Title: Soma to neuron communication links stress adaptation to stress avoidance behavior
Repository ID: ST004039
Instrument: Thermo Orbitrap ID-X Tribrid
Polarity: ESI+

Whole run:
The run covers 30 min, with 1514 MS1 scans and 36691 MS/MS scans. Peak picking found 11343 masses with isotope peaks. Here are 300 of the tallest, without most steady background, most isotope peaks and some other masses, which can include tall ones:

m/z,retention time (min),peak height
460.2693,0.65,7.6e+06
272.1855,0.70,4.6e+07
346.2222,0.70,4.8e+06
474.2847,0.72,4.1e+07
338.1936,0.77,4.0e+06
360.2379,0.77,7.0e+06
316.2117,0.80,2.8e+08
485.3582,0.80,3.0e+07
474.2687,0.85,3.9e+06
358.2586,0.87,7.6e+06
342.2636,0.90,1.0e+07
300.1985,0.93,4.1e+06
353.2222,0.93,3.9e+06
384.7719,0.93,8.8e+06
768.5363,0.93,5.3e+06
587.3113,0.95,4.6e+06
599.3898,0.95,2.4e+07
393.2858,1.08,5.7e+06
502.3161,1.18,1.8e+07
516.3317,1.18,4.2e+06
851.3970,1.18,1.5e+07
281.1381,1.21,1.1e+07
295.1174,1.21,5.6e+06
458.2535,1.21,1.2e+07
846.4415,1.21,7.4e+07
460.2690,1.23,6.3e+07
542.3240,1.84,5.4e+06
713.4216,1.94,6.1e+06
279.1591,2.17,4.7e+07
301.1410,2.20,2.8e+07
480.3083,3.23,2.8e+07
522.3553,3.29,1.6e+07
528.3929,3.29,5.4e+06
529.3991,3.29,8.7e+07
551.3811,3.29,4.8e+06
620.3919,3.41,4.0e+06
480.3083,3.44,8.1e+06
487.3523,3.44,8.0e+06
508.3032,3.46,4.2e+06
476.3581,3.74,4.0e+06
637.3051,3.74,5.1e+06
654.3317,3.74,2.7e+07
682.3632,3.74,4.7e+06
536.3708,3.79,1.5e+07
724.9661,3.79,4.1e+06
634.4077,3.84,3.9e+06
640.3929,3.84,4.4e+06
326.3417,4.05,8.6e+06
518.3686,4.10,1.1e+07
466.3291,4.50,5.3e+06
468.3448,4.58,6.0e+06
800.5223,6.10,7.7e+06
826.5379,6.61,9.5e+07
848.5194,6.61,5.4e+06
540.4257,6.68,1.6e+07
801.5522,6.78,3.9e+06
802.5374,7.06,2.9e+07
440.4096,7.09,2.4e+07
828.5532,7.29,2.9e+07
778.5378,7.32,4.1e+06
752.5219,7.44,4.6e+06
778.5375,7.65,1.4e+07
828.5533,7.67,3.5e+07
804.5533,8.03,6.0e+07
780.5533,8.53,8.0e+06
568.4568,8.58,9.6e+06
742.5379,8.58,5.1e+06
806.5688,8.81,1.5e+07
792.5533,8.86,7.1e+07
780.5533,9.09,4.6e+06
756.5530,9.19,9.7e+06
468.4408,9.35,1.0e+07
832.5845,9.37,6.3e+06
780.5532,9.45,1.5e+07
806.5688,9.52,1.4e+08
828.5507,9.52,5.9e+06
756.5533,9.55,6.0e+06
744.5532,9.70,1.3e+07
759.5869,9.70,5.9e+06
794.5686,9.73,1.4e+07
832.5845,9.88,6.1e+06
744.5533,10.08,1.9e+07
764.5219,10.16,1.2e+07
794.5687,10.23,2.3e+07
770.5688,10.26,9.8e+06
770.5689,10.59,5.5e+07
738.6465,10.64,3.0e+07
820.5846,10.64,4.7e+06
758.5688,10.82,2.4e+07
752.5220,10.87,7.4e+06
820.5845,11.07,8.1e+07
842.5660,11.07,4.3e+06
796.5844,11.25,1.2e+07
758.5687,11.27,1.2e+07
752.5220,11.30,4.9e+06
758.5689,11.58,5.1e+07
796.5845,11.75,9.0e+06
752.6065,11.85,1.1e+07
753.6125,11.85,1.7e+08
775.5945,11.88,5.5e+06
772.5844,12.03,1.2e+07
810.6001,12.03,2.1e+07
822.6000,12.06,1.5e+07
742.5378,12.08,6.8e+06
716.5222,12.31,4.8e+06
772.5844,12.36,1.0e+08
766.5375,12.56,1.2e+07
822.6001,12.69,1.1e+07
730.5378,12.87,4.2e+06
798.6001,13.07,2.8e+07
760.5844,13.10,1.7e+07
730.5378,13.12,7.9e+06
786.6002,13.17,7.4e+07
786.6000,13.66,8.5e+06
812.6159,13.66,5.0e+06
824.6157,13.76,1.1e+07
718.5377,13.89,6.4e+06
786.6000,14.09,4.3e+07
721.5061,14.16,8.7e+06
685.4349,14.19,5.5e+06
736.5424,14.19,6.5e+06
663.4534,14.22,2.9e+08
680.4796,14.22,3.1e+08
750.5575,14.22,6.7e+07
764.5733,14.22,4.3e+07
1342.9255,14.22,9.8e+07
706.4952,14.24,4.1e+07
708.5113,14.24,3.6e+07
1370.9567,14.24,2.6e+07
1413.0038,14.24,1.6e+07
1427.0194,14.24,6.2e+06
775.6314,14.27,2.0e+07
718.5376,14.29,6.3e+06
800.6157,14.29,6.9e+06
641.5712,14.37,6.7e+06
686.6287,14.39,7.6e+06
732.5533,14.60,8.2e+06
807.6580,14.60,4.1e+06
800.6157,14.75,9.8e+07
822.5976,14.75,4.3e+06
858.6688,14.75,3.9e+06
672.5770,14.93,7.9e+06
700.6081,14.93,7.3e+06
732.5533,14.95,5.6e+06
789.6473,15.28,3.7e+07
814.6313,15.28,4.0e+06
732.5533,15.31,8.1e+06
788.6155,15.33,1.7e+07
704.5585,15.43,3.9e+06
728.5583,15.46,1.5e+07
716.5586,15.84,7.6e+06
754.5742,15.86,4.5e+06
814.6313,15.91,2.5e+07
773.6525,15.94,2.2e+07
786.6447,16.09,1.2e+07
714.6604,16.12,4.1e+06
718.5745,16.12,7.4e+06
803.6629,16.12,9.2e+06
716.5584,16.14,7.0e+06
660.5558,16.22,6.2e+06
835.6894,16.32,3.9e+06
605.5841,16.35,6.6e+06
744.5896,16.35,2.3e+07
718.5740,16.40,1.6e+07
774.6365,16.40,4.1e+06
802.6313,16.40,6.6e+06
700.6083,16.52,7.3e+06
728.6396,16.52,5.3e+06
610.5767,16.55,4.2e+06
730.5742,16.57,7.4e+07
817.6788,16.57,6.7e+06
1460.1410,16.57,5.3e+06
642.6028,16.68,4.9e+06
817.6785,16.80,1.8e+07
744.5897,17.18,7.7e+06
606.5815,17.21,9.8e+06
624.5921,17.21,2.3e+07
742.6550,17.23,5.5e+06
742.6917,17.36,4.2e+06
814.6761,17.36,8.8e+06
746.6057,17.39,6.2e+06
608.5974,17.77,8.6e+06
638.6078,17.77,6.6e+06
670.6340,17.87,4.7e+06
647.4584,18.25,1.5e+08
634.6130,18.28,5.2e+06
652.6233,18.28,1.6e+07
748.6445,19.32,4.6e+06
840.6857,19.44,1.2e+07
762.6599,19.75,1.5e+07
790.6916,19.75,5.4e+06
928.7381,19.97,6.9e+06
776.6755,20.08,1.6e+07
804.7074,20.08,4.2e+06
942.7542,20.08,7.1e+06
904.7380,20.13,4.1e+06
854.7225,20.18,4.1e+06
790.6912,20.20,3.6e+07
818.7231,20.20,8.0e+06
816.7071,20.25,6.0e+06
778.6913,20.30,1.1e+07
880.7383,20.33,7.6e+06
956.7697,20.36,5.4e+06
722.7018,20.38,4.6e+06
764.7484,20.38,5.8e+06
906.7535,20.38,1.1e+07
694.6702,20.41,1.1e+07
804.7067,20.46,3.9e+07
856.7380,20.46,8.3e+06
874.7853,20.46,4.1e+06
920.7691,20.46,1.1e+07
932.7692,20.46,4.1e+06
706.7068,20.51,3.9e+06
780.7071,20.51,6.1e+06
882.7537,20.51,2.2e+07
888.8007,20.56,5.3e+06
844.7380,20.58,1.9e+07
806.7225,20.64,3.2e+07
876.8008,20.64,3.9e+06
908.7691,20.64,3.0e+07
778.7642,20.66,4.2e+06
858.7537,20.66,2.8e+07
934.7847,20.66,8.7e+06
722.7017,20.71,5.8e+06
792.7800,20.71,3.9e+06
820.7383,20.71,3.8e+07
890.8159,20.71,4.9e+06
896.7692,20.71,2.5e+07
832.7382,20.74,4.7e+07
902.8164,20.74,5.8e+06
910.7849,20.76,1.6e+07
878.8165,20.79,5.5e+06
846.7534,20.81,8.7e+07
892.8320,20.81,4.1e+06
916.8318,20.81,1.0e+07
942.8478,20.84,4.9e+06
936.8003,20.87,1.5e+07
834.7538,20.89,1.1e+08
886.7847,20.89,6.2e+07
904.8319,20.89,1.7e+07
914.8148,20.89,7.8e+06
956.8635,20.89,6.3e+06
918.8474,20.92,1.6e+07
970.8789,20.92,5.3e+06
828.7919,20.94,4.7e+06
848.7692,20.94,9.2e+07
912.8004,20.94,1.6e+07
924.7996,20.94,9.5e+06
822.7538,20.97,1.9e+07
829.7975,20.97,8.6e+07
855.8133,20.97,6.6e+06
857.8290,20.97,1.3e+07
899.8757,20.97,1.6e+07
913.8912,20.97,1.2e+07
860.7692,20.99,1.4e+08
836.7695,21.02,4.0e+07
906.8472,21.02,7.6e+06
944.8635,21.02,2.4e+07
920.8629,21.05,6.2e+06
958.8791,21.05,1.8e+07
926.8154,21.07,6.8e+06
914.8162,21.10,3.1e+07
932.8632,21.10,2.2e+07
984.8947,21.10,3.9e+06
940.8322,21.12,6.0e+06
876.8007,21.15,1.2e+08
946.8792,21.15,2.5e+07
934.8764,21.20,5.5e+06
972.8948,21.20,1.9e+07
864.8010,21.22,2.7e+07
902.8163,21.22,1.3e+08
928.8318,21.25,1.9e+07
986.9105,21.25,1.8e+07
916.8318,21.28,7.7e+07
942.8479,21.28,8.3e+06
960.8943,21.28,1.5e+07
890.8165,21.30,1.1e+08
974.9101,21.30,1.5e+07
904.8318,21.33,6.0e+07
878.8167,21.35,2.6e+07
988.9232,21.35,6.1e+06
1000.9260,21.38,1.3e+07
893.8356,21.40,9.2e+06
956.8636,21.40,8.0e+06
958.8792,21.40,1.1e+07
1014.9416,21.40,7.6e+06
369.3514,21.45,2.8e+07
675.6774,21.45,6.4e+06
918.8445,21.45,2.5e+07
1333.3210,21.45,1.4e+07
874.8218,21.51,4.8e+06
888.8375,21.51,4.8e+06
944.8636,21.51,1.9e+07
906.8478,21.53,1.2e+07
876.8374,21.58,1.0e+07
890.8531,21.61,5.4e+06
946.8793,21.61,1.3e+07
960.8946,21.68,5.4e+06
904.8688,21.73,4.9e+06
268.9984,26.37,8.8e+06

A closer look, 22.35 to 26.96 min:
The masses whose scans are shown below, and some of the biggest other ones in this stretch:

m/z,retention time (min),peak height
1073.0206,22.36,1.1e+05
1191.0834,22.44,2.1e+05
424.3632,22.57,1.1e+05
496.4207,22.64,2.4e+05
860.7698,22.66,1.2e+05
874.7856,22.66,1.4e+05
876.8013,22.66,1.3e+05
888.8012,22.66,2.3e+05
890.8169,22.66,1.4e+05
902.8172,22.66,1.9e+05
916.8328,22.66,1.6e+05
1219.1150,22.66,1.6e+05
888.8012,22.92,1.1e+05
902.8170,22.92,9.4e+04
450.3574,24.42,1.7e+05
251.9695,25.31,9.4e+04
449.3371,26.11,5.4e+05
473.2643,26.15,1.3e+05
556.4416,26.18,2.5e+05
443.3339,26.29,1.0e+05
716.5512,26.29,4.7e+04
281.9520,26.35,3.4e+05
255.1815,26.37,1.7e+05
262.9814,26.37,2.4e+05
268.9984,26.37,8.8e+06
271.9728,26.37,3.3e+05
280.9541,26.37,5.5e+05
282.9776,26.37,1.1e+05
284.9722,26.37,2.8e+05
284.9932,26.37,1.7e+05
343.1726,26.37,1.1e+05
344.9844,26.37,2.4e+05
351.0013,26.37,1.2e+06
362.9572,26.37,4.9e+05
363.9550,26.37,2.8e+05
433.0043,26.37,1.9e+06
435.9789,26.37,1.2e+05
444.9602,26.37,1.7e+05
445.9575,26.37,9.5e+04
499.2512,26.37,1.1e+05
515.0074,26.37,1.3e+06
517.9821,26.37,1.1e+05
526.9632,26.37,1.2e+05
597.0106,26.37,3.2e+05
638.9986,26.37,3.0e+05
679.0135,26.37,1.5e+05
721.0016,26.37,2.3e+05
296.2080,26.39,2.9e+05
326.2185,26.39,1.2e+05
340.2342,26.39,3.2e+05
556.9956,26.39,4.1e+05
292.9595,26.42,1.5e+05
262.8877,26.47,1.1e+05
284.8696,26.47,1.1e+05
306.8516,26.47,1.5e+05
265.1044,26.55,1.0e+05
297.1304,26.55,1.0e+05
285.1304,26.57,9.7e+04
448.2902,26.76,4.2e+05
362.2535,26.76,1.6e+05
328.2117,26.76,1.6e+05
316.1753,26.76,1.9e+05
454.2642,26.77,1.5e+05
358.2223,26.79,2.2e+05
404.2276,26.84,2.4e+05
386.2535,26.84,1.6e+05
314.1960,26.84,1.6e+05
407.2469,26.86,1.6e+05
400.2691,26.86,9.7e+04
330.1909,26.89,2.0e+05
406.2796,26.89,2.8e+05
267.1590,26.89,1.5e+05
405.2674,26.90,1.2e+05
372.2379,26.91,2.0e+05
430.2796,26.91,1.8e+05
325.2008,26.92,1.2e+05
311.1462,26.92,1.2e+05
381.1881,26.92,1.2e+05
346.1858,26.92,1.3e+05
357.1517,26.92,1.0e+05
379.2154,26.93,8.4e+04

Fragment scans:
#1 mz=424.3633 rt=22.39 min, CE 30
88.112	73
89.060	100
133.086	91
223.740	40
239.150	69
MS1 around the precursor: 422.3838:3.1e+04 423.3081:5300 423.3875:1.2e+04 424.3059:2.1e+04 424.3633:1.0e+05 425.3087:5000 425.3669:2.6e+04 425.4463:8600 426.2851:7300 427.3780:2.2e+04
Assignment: Ion formula C22H50NO6+; adduct and structure open. Confidence 0.91. Likely class: Organooxygen compounds.

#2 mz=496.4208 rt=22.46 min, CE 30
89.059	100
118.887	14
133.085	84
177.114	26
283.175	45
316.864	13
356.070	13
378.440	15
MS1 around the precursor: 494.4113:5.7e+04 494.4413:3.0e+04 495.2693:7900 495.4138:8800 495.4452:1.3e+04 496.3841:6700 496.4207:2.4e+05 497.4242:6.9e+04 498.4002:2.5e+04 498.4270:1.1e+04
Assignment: Ion formula C26H58NO7+; adduct and structure open. Confidence 0.92.
Fragment ions: m/z 283.175 C12H27O7+

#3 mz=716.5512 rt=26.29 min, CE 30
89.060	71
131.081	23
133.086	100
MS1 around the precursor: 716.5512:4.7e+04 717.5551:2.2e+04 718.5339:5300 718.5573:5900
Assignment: C36H78NO12+; most likely C36H74O12 as [M+NH4]+. No structure assigned. Confidence 0.71.
Fragment ions: m/z 89.060 C4H9O2+; m/z 133.086 C6H13O3+

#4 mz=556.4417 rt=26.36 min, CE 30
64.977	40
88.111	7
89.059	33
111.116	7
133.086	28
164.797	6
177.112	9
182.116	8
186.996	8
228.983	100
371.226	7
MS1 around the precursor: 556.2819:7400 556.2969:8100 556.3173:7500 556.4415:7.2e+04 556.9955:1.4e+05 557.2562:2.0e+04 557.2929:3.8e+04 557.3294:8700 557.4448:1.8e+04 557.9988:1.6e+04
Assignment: Best ion formula, uncertain: C28H62NO9+. The spectrum may be mixed.

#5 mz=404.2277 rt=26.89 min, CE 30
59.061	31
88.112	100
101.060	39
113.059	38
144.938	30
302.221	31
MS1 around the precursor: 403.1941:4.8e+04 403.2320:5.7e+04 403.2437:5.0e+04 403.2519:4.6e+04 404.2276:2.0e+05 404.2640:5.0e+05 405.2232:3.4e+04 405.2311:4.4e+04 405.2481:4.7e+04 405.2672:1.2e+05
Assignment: Best ion formula, uncertain: C19H34NO8+. Another ion of the same compound would help confirm this. Confidence 0.81. The spectrum may be mixed.
Fragment ions: m/z 88.112 C5H14N+; m/z 101.060 C5H9O2+; m/z 113.059 C6H9O2+

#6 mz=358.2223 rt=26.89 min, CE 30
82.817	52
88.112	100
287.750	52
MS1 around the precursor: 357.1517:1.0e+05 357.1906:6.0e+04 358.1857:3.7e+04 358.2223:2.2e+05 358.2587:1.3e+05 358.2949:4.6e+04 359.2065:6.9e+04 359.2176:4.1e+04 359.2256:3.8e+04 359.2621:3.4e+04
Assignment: Best ion formula, uncertain: C18H32NO6+. This scan alone may not settle the call. Much of the strong signal is not assigned to this ion. The spectrum may be mixed.

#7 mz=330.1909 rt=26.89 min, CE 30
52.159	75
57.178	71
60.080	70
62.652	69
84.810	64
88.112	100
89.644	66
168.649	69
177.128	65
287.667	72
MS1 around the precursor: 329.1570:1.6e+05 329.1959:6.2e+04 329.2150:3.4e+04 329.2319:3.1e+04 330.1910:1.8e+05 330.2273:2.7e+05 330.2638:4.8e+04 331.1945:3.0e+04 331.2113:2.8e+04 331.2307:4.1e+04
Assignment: Ion formula C16H28NO6+; adduct and structure open. Much of the strong signal is not assigned to this ion. The spectrum may be mixed.

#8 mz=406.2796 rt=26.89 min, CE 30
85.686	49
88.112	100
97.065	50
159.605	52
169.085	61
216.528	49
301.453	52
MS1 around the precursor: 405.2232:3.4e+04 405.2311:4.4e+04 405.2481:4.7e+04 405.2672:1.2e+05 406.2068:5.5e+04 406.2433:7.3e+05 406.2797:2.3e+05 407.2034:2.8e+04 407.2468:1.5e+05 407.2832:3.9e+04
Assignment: Best ion formula, uncertain: C20H40NO7+. This scan alone may not settle the call. Confidence 0.72. The spectrum may be mixed.
Fragment ions: m/z 88.112 C5H14N+; m/z 97.065 C6H9O+; m/z 169.085 C9H13O3+

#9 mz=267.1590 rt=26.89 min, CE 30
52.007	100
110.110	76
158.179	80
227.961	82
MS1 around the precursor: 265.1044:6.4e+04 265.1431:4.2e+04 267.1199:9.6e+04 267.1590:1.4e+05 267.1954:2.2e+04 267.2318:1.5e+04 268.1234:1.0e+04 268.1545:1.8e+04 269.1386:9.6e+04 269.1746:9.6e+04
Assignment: Best ion formula, uncertain: C15H23O4+. This scan alone may not settle the call. The spectrum may be mixed.

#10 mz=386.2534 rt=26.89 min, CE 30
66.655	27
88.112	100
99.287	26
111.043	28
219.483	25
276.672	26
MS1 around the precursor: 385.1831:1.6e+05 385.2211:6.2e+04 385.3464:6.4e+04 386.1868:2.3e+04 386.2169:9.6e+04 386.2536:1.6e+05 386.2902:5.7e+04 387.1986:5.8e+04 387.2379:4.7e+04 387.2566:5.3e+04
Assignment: Best ion formula, uncertain: C20H36NO6+. This scan alone may not settle the call. Confidence 0.77. The spectrum may be mixed.
Fragment ions: m/z 88.112 C5H14N+; m/z 111.043 C6H7O2+

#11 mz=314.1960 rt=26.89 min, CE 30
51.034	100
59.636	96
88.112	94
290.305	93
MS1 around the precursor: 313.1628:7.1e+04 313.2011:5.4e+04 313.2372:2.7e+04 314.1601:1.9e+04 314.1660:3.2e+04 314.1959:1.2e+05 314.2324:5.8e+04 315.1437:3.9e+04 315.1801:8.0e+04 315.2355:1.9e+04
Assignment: Best ion formula, uncertain: C16H28NO5+. Another ion of the same compound would help confirm this. Much of the strong signal is not assigned to this ion. The spectrum may be mixed.

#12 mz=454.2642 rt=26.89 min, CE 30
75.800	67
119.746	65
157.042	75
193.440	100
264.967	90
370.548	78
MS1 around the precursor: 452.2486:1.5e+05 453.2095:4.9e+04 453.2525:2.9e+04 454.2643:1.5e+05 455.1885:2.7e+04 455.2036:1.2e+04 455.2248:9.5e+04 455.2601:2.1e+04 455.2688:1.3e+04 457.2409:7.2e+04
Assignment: Best ion formula, uncertain: C20H40NO10+. Another ion of the same compound would help confirm this. Much of the strong signal is not assigned to this ion.

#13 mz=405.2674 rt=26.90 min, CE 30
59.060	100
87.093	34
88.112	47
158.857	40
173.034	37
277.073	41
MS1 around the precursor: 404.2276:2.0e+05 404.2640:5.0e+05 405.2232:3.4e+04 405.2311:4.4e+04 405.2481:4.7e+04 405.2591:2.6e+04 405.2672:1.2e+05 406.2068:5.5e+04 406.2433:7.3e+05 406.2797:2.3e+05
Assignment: Best ion formula, uncertain: C20H38NO7+. The selected precursor is its M+1 isotope peak. The spectrum may be mixed.

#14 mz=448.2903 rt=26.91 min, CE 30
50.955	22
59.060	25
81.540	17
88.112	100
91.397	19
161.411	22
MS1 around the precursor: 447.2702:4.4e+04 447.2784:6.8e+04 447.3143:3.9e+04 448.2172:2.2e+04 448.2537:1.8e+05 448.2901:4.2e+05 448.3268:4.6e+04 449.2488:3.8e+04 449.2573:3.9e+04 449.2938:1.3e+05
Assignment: Ion formula C22H42NO8+; adduct and structure open. This scan alone may not settle the call. Much of the strong signal is not assigned to this ion.

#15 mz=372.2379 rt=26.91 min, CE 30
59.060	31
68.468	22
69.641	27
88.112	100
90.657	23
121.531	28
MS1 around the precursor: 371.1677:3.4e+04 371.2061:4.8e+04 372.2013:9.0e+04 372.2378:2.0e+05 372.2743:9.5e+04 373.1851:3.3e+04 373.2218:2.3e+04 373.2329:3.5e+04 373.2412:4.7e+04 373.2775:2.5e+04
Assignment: Best ion formula, uncertain: C19H34NO6+. Another ion of the same compound would help confirm this. Much of the strong signal is not assigned to this ion. The spectrum may be mixed.

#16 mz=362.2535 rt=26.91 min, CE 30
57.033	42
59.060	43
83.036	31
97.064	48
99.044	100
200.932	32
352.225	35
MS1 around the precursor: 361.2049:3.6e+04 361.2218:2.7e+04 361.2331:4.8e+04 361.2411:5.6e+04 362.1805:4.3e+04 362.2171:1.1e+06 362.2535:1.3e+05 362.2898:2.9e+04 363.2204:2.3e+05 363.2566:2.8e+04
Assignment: Best ion formula, uncertain: C18H36NO6+. Confidence 0.70. The spectrum may be mixed.
Fragment ions: m/z 57.033 C3H5O+; m/z 97.064 C6H9O+; m/z 99.044 C5H7O2+

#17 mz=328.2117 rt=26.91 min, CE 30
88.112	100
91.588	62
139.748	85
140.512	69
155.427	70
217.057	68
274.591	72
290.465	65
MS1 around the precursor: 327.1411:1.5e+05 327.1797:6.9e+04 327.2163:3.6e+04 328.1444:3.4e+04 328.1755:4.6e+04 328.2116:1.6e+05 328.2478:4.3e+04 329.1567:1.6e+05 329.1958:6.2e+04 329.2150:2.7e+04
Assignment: Best ion formula, uncertain: C17H30NO5+. This scan alone may not settle the call. Much of the strong signal is not assigned to this ion.

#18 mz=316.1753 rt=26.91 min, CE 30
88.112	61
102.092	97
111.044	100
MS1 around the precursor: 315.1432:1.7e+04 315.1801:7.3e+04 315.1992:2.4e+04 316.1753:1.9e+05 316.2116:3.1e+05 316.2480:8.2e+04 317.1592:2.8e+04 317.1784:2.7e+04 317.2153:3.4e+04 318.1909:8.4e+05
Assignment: Best ion formula, uncertain: C15H26NO6+. Confidence 0.69. The spectrum may be mixed.
Fragment ions: m/z 88.112 C5H14N+; m/z 102.092 C5H12NO+; m/z 111.044 C6H7O2+

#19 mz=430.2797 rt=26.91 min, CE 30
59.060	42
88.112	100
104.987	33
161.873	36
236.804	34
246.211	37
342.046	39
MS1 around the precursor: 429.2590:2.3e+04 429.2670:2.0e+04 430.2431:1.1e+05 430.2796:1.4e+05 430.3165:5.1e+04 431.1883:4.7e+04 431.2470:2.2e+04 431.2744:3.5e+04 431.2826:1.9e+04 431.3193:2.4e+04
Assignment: Best ion formula, uncertain: C22H40NO7+. Another ion of the same compound would help confirm this. Much of the strong signal is not assigned to this ion. The spectrum may be mixed.

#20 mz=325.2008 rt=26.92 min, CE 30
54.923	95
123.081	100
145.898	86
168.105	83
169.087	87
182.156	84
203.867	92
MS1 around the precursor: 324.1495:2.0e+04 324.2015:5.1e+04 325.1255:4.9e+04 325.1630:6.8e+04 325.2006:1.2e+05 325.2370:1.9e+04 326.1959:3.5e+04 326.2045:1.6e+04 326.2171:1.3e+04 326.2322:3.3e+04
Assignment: Best ion formula, uncertain: C18H29O5+. Another ion of the same compound would help confirm this. Much of the strong signal is not assigned to this ion. The spectrum may be mixed.

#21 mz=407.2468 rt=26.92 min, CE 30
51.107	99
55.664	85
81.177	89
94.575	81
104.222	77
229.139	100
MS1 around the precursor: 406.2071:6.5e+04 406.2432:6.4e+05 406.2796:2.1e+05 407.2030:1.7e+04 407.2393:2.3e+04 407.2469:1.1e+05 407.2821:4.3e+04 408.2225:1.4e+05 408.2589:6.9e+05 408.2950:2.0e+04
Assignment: Best ion formula, uncertain: C19H36NO8+. The selected precursor is its M+1 isotope peak.

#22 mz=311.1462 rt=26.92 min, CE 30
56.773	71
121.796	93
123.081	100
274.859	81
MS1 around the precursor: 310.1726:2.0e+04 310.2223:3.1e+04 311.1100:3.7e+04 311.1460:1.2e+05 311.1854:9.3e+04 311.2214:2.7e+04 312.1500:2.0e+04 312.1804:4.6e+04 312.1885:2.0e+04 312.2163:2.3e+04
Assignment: Best ion formula, uncertain: C14H24NaO6+. Another ion of the same compound would help confirm this. Much of the strong signal is not assigned to this ion. The spectrum may be mixed.

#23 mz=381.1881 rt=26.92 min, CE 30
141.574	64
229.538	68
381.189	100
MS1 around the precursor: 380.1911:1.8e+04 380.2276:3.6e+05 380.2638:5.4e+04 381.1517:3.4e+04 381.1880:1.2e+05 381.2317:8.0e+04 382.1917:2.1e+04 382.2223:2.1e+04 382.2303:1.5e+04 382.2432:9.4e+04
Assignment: Best ion formula, uncertain: C18H30NaO7+. Another ion of the same compound would help confirm this. Much of the strong signal is not assigned to this ion.

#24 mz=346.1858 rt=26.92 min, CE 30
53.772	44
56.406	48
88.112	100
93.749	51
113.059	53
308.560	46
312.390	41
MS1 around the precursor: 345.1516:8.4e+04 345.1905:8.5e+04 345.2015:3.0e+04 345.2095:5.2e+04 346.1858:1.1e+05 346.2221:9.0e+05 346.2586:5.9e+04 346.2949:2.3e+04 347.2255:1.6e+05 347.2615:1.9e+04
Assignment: Best ion formula, uncertain: C16H28NO7+. Much of the strong signal is not assigned to this ion. The spectrum may be mixed.

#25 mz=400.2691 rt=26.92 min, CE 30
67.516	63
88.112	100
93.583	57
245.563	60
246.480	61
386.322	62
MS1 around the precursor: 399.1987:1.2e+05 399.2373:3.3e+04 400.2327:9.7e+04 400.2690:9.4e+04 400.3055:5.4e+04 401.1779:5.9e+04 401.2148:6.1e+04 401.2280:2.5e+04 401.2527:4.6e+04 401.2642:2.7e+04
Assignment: Best ion formula, uncertain: C21H38NO6+. This scan alone may not settle the call. Much of the strong signal is not assigned to this ion. The spectrum may be mixed.

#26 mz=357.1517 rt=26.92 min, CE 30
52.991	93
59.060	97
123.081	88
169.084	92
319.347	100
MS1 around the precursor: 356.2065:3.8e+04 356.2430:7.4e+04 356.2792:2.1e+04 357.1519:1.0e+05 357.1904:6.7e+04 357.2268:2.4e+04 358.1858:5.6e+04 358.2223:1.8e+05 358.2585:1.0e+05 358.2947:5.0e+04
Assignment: Best ion formula, uncertain: C15H26NaO8+. Another ion of the same compound would help confirm this. Much of the strong signal is not assigned to this ion. The spectrum may be mixed.

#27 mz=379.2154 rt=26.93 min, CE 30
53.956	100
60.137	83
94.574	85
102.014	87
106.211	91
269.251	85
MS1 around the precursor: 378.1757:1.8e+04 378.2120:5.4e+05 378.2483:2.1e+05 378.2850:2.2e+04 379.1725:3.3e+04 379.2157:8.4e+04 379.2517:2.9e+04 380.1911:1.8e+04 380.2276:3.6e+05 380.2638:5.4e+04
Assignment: Best ion formula, uncertain: C17H32NO8+. The selected precursor is its M+1 isotope peak. The spectrum may be mixed.

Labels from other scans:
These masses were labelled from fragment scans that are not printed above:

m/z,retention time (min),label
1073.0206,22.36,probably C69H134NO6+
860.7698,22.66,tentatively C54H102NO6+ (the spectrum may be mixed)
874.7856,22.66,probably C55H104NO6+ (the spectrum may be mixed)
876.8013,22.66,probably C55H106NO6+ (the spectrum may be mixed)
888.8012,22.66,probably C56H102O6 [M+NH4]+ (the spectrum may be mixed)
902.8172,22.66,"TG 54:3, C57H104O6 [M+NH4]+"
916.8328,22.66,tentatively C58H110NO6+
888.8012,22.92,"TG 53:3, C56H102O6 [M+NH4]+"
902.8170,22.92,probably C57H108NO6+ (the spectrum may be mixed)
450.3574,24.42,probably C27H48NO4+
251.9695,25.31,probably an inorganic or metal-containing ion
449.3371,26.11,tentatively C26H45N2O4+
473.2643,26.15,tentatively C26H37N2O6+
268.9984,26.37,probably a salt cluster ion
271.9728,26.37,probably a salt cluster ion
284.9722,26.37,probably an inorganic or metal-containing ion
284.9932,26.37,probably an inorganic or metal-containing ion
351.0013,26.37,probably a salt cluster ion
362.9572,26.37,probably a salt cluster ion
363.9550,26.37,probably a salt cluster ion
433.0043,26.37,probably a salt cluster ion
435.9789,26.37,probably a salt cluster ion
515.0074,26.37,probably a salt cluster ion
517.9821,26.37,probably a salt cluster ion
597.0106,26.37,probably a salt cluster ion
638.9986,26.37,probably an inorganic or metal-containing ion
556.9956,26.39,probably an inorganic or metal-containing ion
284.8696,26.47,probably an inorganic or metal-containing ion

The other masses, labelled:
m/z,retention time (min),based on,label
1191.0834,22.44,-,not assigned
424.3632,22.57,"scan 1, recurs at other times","C22H50NO6+ (perhaps background, or a peak's tail)"
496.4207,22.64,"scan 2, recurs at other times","C26H58NO7+ (perhaps background, or a peak's tail)"
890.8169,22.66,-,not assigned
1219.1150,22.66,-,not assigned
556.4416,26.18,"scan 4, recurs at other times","tentatively C28H62NO9+ (the spectrum may be mixed) (perhaps background, or a peak's tail)"
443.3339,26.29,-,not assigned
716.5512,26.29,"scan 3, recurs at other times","probably C36H74O12 [M+NH4]+ (perhaps background, or a peak's tail)"
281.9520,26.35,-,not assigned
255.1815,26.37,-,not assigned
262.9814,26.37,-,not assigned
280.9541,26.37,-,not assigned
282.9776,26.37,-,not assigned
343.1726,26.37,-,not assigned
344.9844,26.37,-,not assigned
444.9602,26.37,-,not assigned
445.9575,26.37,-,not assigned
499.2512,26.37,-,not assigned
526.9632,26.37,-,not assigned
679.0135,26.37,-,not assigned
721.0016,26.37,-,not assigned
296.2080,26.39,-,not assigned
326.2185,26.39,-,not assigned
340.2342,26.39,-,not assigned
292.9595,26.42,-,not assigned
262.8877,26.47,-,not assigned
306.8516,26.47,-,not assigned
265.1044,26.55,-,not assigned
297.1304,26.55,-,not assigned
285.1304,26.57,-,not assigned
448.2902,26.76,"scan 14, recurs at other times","probably C22H42NO8+ (the spectrum may be mixed) (perhaps background, or a peak's tail)"
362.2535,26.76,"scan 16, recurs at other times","tentatively C18H36NO6+ (the spectrum may be mixed) (perhaps background, or a peak's tail)"
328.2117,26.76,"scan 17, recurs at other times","tentatively C17H30NO5+ (the spectrum may be mixed) (perhaps background, or a peak's tail)"
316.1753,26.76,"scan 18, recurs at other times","tentatively C15H26NO6+ (the spectrum may be mixed) (perhaps background, or a peak's tail)"
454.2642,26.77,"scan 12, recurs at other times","tentatively C20H40NO10+ (the spectrum may be mixed) (perhaps background, or a peak's tail)"
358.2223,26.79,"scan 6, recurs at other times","tentatively C18H32NO6+ (the spectrum may be mixed) (perhaps background, or a peak's tail)"
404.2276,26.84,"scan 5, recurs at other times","tentatively C19H34NO8+ (the spectrum may be mixed) (perhaps background, or a peak's tail)"
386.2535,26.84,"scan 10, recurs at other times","tentatively C20H36NO6+ (the spectrum may be mixed) (perhaps background, or a peak's tail)"
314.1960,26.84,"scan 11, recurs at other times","tentatively C16H28NO5+ (the spectrum may be mixed) (perhaps background, or a peak's tail)"
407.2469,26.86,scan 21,perhaps an isotope peak of C19H36NO8+
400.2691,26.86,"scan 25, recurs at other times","tentatively C21H38NO6+ (the spectrum may be mixed) (perhaps background, or a peak's tail)"
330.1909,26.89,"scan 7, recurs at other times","probably C16H28NO6+ (the spectrum may be mixed) (perhaps background, or a peak's tail)"
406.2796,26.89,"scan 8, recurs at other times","tentatively C20H40NO7+ (the spectrum may be mixed) (perhaps background, or a peak's tail)"
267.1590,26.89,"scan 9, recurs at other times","tentatively C15H23O4+ (the spectrum may be mixed) (perhaps background, or a peak's tail)"
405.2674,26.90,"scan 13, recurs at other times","perhaps an isotope peak of C20H38NO7+ (perhaps background, or a peak's tail)"
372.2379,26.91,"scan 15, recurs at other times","tentatively C19H34NO6+ (the spectrum may be mixed) (perhaps background, or a peak's tail)"
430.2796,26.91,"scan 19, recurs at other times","tentatively C22H40NO7+ (the spectrum may be mixed) (perhaps background, or a peak's tail)"
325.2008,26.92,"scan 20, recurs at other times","tentatively C18H29O5+ (the spectrum may be mixed) (perhaps background, or a peak's tail)"
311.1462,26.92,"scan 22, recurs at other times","tentatively C14H24NaO6+ (the spectrum may be mixed) (perhaps background, or a peak's tail)"
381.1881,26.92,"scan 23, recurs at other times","tentatively C18H30NaO7+ (the spectrum may be mixed) (perhaps background, or a peak's tail)"
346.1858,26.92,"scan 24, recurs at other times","tentatively C16H28NO7+ (the spectrum may be mixed) (perhaps background, or a peak's tail)"
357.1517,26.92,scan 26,tentatively C15H26NaO8+ (the spectrum may be mixed)
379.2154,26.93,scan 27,perhaps an isotope peak of C17H32NO8+